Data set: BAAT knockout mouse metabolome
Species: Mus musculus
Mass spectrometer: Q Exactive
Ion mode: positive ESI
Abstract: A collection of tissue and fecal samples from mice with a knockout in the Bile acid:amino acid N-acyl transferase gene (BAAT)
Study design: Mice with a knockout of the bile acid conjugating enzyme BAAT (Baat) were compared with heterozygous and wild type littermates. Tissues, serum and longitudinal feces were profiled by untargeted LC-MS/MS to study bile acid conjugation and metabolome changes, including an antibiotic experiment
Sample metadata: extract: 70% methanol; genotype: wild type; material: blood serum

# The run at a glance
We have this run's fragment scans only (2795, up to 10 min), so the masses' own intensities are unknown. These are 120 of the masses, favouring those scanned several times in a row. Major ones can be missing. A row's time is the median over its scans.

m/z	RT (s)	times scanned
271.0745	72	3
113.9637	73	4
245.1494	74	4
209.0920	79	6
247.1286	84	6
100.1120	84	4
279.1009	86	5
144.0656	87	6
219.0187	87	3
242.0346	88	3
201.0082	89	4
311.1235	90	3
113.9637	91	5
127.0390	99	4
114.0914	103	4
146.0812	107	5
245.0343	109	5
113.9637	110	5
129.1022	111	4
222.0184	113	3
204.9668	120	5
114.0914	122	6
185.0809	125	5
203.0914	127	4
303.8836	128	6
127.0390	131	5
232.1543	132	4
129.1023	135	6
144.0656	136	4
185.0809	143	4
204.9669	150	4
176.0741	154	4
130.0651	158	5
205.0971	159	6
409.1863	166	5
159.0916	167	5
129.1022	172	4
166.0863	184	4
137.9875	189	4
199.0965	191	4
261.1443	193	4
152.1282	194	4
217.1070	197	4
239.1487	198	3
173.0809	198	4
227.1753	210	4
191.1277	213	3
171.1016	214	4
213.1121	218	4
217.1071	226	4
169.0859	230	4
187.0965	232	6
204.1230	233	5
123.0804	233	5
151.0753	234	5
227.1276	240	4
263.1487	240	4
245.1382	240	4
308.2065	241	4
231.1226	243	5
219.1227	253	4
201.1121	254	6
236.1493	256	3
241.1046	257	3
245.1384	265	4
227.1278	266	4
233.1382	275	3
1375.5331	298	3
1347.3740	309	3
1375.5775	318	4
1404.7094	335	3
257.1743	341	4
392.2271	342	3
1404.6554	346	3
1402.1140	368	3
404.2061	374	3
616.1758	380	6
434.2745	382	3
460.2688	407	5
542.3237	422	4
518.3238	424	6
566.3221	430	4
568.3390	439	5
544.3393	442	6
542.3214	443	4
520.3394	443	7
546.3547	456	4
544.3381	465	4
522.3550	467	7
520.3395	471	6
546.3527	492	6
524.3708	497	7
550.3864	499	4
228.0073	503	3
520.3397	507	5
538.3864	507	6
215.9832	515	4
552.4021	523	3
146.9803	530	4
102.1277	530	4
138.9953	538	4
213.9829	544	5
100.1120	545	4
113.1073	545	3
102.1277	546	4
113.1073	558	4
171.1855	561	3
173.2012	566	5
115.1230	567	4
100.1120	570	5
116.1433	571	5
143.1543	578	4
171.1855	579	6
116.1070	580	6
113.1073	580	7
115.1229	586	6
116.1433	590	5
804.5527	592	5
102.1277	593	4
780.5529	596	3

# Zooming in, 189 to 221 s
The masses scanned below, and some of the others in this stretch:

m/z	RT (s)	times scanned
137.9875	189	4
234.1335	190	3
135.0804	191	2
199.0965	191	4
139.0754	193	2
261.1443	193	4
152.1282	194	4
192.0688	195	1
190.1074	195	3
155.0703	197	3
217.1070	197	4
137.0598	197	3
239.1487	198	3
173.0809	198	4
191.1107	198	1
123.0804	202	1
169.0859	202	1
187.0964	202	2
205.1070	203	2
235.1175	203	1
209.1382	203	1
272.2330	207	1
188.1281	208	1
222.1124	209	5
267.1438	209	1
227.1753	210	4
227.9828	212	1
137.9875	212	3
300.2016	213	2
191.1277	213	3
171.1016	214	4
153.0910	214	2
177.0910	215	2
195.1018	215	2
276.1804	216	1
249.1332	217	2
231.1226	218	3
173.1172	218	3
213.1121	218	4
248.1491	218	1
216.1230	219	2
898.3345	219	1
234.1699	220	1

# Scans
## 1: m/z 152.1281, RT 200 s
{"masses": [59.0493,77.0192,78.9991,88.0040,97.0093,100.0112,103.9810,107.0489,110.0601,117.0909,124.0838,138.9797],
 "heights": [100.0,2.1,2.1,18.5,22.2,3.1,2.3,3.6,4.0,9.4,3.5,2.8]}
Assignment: Ion C6H18NO3+, likely [M+NH4]+ of C6H14O3; structure open. Likely class: Organooxygen compounds.
Candidates for C6H14O3 [M+NH4]+, with the chance of each: poly(propylene glycol) macromolecule, CC(O)COC(C)CO, p=12%; 1,1'-oxydi-2-propanol, CC(O)COCC(C)O, p=12%; 2-(1-hydroxypropan-2-yloxy)propan-1-ol, CC(CO)OC(C)CO, p=5%; other, p=71%
Fragment ions: m/z 59.0493 C3H7O+; m/z 117.0909 C6H13O2+

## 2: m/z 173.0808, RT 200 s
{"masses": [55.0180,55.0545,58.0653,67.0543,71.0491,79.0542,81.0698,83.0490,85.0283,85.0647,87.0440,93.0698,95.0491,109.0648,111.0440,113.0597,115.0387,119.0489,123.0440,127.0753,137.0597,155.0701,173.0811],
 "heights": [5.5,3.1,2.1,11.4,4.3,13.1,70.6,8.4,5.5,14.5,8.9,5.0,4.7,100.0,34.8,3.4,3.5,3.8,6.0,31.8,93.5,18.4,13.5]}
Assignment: Composition C8H13O4+; not identified further.
Fragment ions: m/z 55.0180 C3H3O+; m/z 67.0543 C5H7+; m/z 71.0491 C4H7O+; m/z 79.0542 C6H7+; m/z 81.0698 C6H9+; m/z 83.0490 C5H7O+; m/z 85.0283 C4H5O2+; m/z 85.0647 C5H9O+; m/z 87.0440 C4H7O2+; m/z 93.0698 C7H9+; m/z 95.0491 C6H7O+; m/z 109.0648 C7H9O+; m/z 111.0440 C6H7O2+; m/z 123.0440 C7H7O2+; m/z 127.0753 C7H11O2+; m/z 137.0597 C8H9O2+; m/z 155.0701 C8H11O3+; m/z 173.0811 C8H13O4+ precursor

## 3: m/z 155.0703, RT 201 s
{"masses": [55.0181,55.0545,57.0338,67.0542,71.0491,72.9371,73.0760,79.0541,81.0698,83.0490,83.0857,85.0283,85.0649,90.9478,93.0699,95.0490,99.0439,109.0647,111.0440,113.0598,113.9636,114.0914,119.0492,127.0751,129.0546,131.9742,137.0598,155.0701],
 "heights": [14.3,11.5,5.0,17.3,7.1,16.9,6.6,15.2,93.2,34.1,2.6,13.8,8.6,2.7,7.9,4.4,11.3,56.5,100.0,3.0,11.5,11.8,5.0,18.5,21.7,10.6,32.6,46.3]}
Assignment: Composition C8H11O3+; not identified further.
Fragment ions: m/z 55.0181 C3H3O+; m/z 55.0545 C4H7+; m/z 57.0338 C3H5O+; m/z 67.0542 C5H7+; m/z 71.0491 C4H7O+; m/z 79.0541 C6H7+; m/z 81.0698 C6H9+; m/z 83.0490 C5H7O+; m/z 85.0283 C4H5O2+; m/z 85.0649 C5H9O+; m/z 93.0699 C7H9+; m/z 95.0490 C6H7O+; m/z 99.0439 C5H7O2+; m/z 109.0647 C7H9O+; m/z 111.0440 C6H7O2+; m/z 119.0492 C8H7O+; m/z 127.0751 C7H11O2+; m/z 129.0546 C6H9O3+; m/z 137.0598 C8H9O2+; m/z 155.0701 C8H11O3+ precursor

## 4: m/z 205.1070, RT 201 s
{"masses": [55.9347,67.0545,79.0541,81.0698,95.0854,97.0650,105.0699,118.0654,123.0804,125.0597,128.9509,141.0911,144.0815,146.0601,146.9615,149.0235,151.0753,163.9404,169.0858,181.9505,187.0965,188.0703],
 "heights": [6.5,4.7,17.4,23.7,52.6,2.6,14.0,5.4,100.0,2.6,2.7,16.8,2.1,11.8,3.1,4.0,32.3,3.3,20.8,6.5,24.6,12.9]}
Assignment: Ion C9H17O5+, likely [M+H]+ of C9H16O5; structure open.
Candidates for C9H16O5 [M+H]+, with the chance of each: 4-hydroxynonanedioic acid, O=C(O)CCCCC(O)CCC(=O)O, p=15%; 3-hydroxynonanedioic acid, O=C(O)CCCCCC(O)CC(=O)O (in silico), p=8%; 2-hydroxynonanedioic acid, O=C(O)CCCCCCC(O)C(=O)O, p=7%; other, p=70%
Fragment ions: m/z 67.0545 C5H7+; m/z 79.0541 C6H7+; m/z 81.0698 C6H9+; m/z 95.0854 C7H11+; m/z 105.0699 C8H9+; m/z 123.0804 C8H11O+; m/z 141.0911 C8H13O2+; m/z 151.0753 C9H11O2+; m/z 169.0858 C9H13O3+; m/z 187.0965 C9H15O4+

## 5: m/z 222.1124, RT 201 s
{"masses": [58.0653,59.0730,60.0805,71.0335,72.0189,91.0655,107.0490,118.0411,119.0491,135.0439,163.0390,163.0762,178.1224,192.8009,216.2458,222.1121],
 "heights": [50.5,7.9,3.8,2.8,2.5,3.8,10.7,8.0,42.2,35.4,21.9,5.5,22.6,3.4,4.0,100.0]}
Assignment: Composition C12H16NO3+; not identified further.
Fragment ions: m/z 58.0653 C3H8N+; m/z 60.0805 C3H10N+; m/z 107.0490 C7H7O+; m/z 118.0411 C8H6O+•; m/z 119.0491 C8H7O+; m/z 135.0439 C8H7O2+; m/z 163.0390 C9H7O3+; m/z 163.0762 C10H11O2+; m/z 178.1224 C11H16NO+; m/z 222.1121 C12H16NO3+ precursor

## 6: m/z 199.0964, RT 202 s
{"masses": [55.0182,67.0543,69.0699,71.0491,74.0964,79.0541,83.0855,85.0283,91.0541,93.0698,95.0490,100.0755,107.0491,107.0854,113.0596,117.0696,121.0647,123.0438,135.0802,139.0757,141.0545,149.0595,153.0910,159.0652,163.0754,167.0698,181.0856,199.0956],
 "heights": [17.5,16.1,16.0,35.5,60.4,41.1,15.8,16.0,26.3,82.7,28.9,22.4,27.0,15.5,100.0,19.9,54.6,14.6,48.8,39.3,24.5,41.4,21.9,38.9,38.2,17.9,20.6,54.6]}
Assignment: Composition C10H15O4+; not identified further.
Fragment ions: m/z 55.0182 C3H3O+; m/z 67.0543 C5H7+; m/z 69.0699 C5H9+; m/z 71.0491 C4H7O+; m/z 79.0541 C6H7+; m/z 83.0855 C6H11+; m/z 85.0283 C4H5O2+; m/z 91.0541 C7H7+; m/z 93.0698 C7H9+; m/z 95.0490 C6H7O+; m/z 107.0491 C7H7O+; m/z 107.0854 C8H11+; m/z 113.0596 C6H9O2+; m/z 117.0696 C9H9+; m/z 121.0647 C8H9O+; m/z 123.0438 C7H7O2+; m/z 135.0802 C9H11O+; m/z 139.0757 C8H11O2+; m/z 141.0545 C7H9O3+; m/z 149.0595 C9H9O2+; m/z 153.0910 C9H13O2+; m/z 159.0652 C7H11O4+; m/z 163.0754 C10H11O2+; m/z 167.0698 C9H11O3+; m/z 181.0856 C10H13O3+; m/z 199.0956 C10H15O4+ precursor

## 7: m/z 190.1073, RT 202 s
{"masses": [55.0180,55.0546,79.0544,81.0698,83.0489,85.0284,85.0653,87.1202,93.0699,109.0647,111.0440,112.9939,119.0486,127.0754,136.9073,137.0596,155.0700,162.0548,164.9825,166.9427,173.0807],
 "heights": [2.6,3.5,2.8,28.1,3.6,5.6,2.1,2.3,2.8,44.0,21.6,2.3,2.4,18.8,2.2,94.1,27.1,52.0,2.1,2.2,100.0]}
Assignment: Ion C8H16NO4+, likely [M+NH4]+ of C8H12O4; structure open.
Fragment ions: m/z 81.0698 C6H9+; m/z 85.0284 C4H5O2+; m/z 109.0647 C7H9O+; m/z 111.0440 C6H7O2+; m/z 127.0754 C7H11O2+; m/z 137.0596 C8H9O2+; m/z 155.0700 C8H11O3+; m/z 173.0807 C8H13O4+

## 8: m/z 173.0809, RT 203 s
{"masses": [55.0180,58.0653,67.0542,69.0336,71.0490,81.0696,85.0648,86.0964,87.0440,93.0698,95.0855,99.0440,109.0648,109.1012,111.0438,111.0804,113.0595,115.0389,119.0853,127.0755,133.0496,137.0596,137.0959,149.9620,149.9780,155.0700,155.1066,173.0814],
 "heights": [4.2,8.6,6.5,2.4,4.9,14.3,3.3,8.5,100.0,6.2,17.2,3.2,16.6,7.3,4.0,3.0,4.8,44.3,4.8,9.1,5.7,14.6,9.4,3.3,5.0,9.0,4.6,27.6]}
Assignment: Appears at about the same time as scan 7, and the two masses fit one molecule, C8H12O4, as [M+NH4]+ there and [M+H]+ here. That would make the ion C8H13O4+.
Fragment ions: m/z 55.0180 C3H3O+; m/z 67.0542 C5H7+; m/z 71.0490 C4H7O+; m/z 81.0696 C6H9+; m/z 87.0440 C4H7O2+; m/z 93.0698 C7H9+; m/z 95.0855 C7H11+; m/z 109.0648 C7H9O+; m/z 113.0595 C6H9O2+; m/z 115.0389 C5H7O3+; m/z 127.0755 C7H11O2+; m/z 133.0496 C5H9O4+; m/z 137.0596 C8H9O2+; m/z 155.0700 C8H11O3+; m/z 173.0814 C8H13O4+ precursor

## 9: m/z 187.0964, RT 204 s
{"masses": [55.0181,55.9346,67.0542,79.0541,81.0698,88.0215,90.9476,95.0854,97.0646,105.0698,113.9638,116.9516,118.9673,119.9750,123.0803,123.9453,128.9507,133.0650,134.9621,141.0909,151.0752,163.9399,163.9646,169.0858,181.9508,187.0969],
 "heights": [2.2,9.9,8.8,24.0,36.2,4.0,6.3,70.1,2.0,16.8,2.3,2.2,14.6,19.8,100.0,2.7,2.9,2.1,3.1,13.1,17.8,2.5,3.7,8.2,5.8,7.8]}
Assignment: Elutes with scan 4, and together they fit one molecule, C9H16O5, as [M+H]+ there and [M+H-H2O]+ here. That would make the ion C9H15O4+.
Fragment ions: m/z 67.0542 C5H7+; m/z 79.0541 C6H7+; m/z 81.0698 C6H9+; m/z 95.0854 C7H11+; m/z 105.0698 C8H9+; m/z 123.0803 C8H11O+; m/z 141.0909 C8H13O2+; m/z 151.0752 C9H11O2+; m/z 169.0858 C9H13O3+; m/z 187.0969 C9H15O4+ precursor

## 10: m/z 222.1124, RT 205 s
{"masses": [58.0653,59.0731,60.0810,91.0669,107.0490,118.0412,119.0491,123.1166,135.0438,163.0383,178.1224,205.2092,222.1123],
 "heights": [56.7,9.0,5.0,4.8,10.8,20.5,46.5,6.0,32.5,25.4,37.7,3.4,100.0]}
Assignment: Composition C12H16NO3+; not identified further.
Fragment ions: m/z 58.0653 C3H8N+; m/z 60.0810 C3H10N+; m/z 107.0490 C7H7O+; m/z 118.0412 C8H6O+•; m/z 119.0491 C8H7O+; m/z 123.1166 C9H15+; m/z 135.0438 C8H7O2+; m/z 163.0383 C9H7O3+; m/z 178.1224 C11H16NO+; m/z 222.1123 C12H16NO3+ precursor

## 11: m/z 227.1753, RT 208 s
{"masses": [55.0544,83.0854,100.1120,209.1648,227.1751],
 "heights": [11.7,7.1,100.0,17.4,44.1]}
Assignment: Composition C12H23N2O2+; not identified further.
Fragment ions: m/z 55.0544 C4H7+; m/z 83.0854 C6H11+; m/z 100.1120 C6H14N+; m/z 209.1648 C12H21N2O+; m/z 227.1751 C12H23N2O2+ precursor

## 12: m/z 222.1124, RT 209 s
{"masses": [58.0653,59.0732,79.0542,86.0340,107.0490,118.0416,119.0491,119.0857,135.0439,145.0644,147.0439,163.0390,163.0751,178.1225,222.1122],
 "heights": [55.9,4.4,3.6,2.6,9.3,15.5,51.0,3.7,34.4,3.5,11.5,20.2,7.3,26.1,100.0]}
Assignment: Composition C12H16NO3+; not identified further.
Fragment ions: m/z 58.0653 C3H8N+; m/z 79.0542 C6H7+; m/z 107.0490 C7H7O+; m/z 118.0416 C8H6O+•; m/z 119.0491 C8H7O+; m/z 119.0857 C9H11+; m/z 135.0439 C8H7O2+; m/z 145.0644 C10H9O+; m/z 147.0439 C9H7O2+; m/z 163.0390 C9H7O3+; m/z 163.0751 C10H11O2+; m/z 178.1225 C11H16NO+; m/z 222.1122 C12H16NO3+ precursor

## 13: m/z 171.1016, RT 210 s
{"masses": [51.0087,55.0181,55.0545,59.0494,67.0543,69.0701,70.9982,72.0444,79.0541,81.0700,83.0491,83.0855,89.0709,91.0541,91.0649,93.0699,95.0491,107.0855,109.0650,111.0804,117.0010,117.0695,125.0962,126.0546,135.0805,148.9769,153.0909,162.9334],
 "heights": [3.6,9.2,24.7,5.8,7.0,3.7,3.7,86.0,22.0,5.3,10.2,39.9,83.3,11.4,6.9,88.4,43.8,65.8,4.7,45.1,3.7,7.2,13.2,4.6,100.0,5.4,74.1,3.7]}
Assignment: Ion C9H15O3+, likely [M+H]+ of C9H14O3; structure open.
Candidates for C9H14O3 [M+H]+, with the chance of each: 5-(4-oxopentyl)oxolan-2-one, CC(=O)CCCC1CCC(=O)O1, p=18%; 6-(3-oxobutyl)oxan-2-one, CC(=O)CCC1CCCC(=O)O1, p=4%; other, p=78%
Fragment ions: m/z 55.0181 C3H3O+; m/z 55.0545 C4H7+; m/z 59.0494 C3H7O+; m/z 67.0543 C5H7+; m/z 79.0541 C6H7+; m/z 81.0700 C6H9+; m/z 83.0491 C5H7O+; m/z 83.0855 C6H11+; m/z 91.0541 C7H7+; m/z 93.0699 C7H9+; m/z 95.0491 C6H7O+; m/z 107.0855 C8H11+; m/z 109.0650 C7H9O+; m/z 111.0804 C7H11O+; m/z 117.0695 C9H9+; m/z 125.0962 C8H13O+; m/z 135.0805 C9H11O+; m/z 153.0909 C9H13O2+

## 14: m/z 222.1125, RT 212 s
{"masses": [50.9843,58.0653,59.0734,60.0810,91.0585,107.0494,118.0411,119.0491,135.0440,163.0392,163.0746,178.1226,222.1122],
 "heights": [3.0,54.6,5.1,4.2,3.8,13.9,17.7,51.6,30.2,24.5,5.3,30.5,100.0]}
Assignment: Composition C12H16NO3+; not identified further.
Fragment ions: m/z 58.0653 C3H8N+; m/z 60.0810 C3H10N+; m/z 107.0494 C7H7O+; m/z 118.0411 C8H6O+•; m/z 119.0491 C8H7O+; m/z 135.0440 C8H7O2+; m/z 163.0392 C9H7O3+; m/z 163.0746 C10H11O2+; m/z 178.1226 C11H16NO+; m/z 222.1122 C12H16NO3+ precursor

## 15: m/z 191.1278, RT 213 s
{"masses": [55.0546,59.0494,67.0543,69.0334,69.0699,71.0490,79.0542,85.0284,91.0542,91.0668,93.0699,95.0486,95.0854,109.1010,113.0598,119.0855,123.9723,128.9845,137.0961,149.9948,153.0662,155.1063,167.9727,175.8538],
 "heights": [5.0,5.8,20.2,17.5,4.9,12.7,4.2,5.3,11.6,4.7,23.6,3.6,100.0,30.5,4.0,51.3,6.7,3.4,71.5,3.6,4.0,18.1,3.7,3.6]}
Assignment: Ion C9H19O4+, likely [M+H]+ of C9H18O4; structure open.
Fragment ions: m/z 55.0546 C4H7+; m/z 59.0494 C3H7O+; m/z 67.0543 C5H7+; m/z 69.0334 C4H5O+; m/z 69.0699 C5H9+; m/z 71.0490 C4H7O+; m/z 79.0542 C6H7+; m/z 85.0284 C4H5O2+; m/z 91.0542 C7H7+; m/z 93.0699 C7H9+; m/z 95.0854 C7H11+; m/z 109.1010 C8H13+; m/z 113.0598 C6H9O2+; m/z 119.0855 C9H11+; m/z 137.0961 C9H13O+; m/z 155.1063 C9H15O2+

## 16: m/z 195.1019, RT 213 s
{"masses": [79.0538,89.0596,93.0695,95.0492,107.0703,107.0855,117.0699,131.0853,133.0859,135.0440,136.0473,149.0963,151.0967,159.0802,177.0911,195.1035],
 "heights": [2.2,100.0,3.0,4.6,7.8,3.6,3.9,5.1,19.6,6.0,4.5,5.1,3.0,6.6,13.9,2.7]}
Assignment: Composition C11H15O3+; not identified further.
Fragment ions: m/z 95.0492 C6H7O+; m/z 107.0703 C4H11O3+; m/z 131.0853 C10H11+; m/z 135.0440 C8H7O2+; m/z 149.0963 C10H13O+; m/z 159.0802 C11H11O+; m/z 177.0911 C11H13O2+; m/z 195.1035 C11H15O3+ precursor

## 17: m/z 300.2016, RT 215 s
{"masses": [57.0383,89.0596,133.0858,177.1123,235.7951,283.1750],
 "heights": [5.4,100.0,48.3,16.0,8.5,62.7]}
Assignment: C12H26O7, seen as [M+NH4]+; assigned to Hexaethylene glycol, OCCOCCOCCOCCOCCOCCO. Likely class: Organooxygen compounds.
Candidates for C12H26O7 [M+NH4]+, with the chance of each: Hexaethylene glycol, OCCOCCOCCOCCOCCOCCO, p=94%; other, p=6%
Fragment ions: m/z 89.0596 C4H9O2+; m/z 133.0858 C6H13O3+; m/z 283.1750 C12H27O7+

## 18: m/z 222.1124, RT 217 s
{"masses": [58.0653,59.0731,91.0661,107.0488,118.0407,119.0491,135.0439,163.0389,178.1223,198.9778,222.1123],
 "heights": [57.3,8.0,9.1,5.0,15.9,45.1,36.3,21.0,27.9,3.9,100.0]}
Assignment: Composition C12H16NO3+; not identified further.
Fragment ions: m/z 58.0653 C3H8N+; m/z 107.0488 C7H7O+; m/z 118.0407 C8H6O+•; m/z 119.0491 C8H7O+; m/z 135.0439 C8H7O2+; m/z 163.0389 C9H7O3+; m/z 178.1223 C11H16NO+; m/z 222.1123 C12H16NO3+ precursor

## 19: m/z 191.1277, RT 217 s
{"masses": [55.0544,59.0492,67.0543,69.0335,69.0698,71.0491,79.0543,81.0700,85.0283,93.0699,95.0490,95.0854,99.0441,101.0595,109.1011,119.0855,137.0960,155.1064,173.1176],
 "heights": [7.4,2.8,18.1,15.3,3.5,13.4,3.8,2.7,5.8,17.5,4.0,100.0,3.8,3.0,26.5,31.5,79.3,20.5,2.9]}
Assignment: Ion C9H19O4+, likely [M+H]+ of C9H18O4; structure open.
Fragment ions: m/z 55.0544 C4H7+; m/z 67.0543 C5H7+; m/z 69.0335 C4H5O+; m/z 71.0491 C4H7O+; m/z 85.0283 C4H5O2+; m/z 93.0699 C7H9+; m/z 95.0854 C7H11+; m/z 109.1011 C8H13+; m/z 119.0855 C9H11+; m/z 137.0960 C9H13O+; m/z 155.1064 C9H15O2+

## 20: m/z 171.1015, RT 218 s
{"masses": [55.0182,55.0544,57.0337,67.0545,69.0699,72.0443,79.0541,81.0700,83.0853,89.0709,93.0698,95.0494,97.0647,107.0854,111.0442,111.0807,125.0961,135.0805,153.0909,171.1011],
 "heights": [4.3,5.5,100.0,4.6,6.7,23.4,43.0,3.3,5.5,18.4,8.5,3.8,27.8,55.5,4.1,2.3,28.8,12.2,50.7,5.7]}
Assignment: Composition C9H15O3+; not identified further.
Fragment ions: m/z 55.0182 C3H3O+; m/z 55.0544 C4H7+; m/z 57.0337 C3H5O+; m/z 67.0545 C5H7+; m/z 69.0699 C5H9+; m/z 79.0541 C6H7+; m/z 83.0853 C6H11+; m/z 93.0698 C7H9+; m/z 97.0647 C6H9O+; m/z 107.0854 C8H11+; m/z 111.0442 C6H7O2+; m/z 125.0961 C8H13O+; m/z 135.0805 C9H11O+; m/z 153.0909 C9H13O2+; m/z 171.1011 C9H15O3+ precursor

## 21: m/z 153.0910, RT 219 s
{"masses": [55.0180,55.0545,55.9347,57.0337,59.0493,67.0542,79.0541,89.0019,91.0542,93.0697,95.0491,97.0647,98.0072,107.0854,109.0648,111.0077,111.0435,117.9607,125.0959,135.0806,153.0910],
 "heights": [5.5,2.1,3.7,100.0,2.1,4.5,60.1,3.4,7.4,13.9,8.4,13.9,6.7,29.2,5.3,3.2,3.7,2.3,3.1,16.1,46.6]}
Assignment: Appears at about the same time as scan 13, and together they fit one molecule, C9H14O3, as [M+H]+ there and [M+H-H2O]+ here. That would make the ion C9H13O2+.
Fragment ions: m/z 55.0180 C3H3O+; m/z 57.0337 C3H5O+; m/z 67.0542 C5H7+; m/z 79.0541 C6H7+; m/z 91.0542 C7H7+; m/z 93.0697 C7H9+; m/z 95.0491 C6H7O+; m/z 97.0647 C6H9O+; m/z 107.0854 C8H11+; m/z 109.0648 C7H9O+; m/z 135.0806 C9H11O+; m/z 153.0910 C9H13O2+ precursor

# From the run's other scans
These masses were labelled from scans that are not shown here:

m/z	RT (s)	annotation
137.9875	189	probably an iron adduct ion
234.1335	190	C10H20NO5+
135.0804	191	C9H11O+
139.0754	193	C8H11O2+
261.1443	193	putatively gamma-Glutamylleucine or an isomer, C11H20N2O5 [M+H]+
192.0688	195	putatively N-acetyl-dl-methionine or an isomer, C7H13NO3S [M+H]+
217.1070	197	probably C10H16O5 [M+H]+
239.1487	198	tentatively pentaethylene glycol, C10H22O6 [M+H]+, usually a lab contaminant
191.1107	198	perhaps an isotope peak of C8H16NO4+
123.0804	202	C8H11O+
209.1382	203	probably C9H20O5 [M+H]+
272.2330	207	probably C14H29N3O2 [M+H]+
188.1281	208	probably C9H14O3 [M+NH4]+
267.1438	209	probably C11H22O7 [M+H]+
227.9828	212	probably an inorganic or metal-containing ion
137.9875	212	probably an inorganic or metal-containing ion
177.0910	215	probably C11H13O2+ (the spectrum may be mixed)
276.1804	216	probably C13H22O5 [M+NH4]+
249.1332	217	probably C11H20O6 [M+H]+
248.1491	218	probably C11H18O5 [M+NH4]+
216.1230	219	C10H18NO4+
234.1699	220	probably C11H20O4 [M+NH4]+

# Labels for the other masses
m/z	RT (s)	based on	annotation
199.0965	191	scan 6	C10H15O4+
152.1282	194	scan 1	probably C6H14O3 [M+NH4]+
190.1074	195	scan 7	probably C8H12O4 [M+NH4]+
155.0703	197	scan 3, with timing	probably [M+H-H2O]+ of the molecule that gives 190.1074 (C8H12O4)
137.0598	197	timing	probably [M+H-2H2O]+ of the molecule that gives 190.1074 (C8H12O4)
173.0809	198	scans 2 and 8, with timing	probably [M+H]+ of the molecule that gives 190.1074 (C8H12O4)
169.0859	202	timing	probably [M+H-2H2O]+ of the molecule that gives 205.1070 (C9H16O5)
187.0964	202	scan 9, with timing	probably [M+H-H2O]+ of the molecule that gives 205.1070 (C9H16O5)
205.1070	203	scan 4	probably C9H16O5 [M+H]+
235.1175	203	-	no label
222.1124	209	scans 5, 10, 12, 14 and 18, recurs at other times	C12H16NO3+ (perhaps background, or a peak's tail)
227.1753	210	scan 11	C12H23N2O2+
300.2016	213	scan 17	Hexaethylene glycol, C12H26O7 [M+NH4]+, usually a lab contaminant
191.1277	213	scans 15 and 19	probably C9H18O4 [M+H]+
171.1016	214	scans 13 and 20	probably C9H14O3 [M+H]+
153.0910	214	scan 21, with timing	probably [M+H-H2O]+ of the molecule that gives 171.1016 (C9H14O3)
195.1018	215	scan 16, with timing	probably [M+H-2H2O]+ of the molecule that gives 248.1491 (C11H18O5)
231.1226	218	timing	probably [M+H]+ of the molecule that gives 248.1491 (C11H18O5)
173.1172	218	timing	probably [M+H-H2O]+ of the molecule that gives 191.1277 (C9H18O4)
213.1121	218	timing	probably [M+H-H2O]+ of the molecule that gives 248.1491 (C11H18O5)
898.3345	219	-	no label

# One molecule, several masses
- At 195 s, 4 masses probably come from one molecule, C8H12O4: 190.1074 [M+NH4]+, 173.0809 [M+H]+, 155.0703 [M+H-H2O]+ and 137.0598 [M+H-2H2O]+.
- At 203 s, 3 masses probably come from one molecule, C9H16O5: 205.1070 [M+H]+, 187.0964 [M+H-H2O]+ and 169.0859 [M+H-2H2O]+.
- At 213 s, 2 masses probably come from one molecule, C9H18O4: 191.1277 [M+H]+ and 173.1172 [M+H-H2O]+.
- At 214 s, 2 masses probably come from one molecule, C9H14O3: 171.1016 [M+H]+ and 153.0910 [M+H-H2O]+.
- At 218 s, 4 masses probably come from one molecule, C11H18O5: 248.1491 [M+NH4]+, 231.1226 [M+H]+, 213.1121 [M+H-H2O]+ and 195.1018 [M+H-2H2O]+.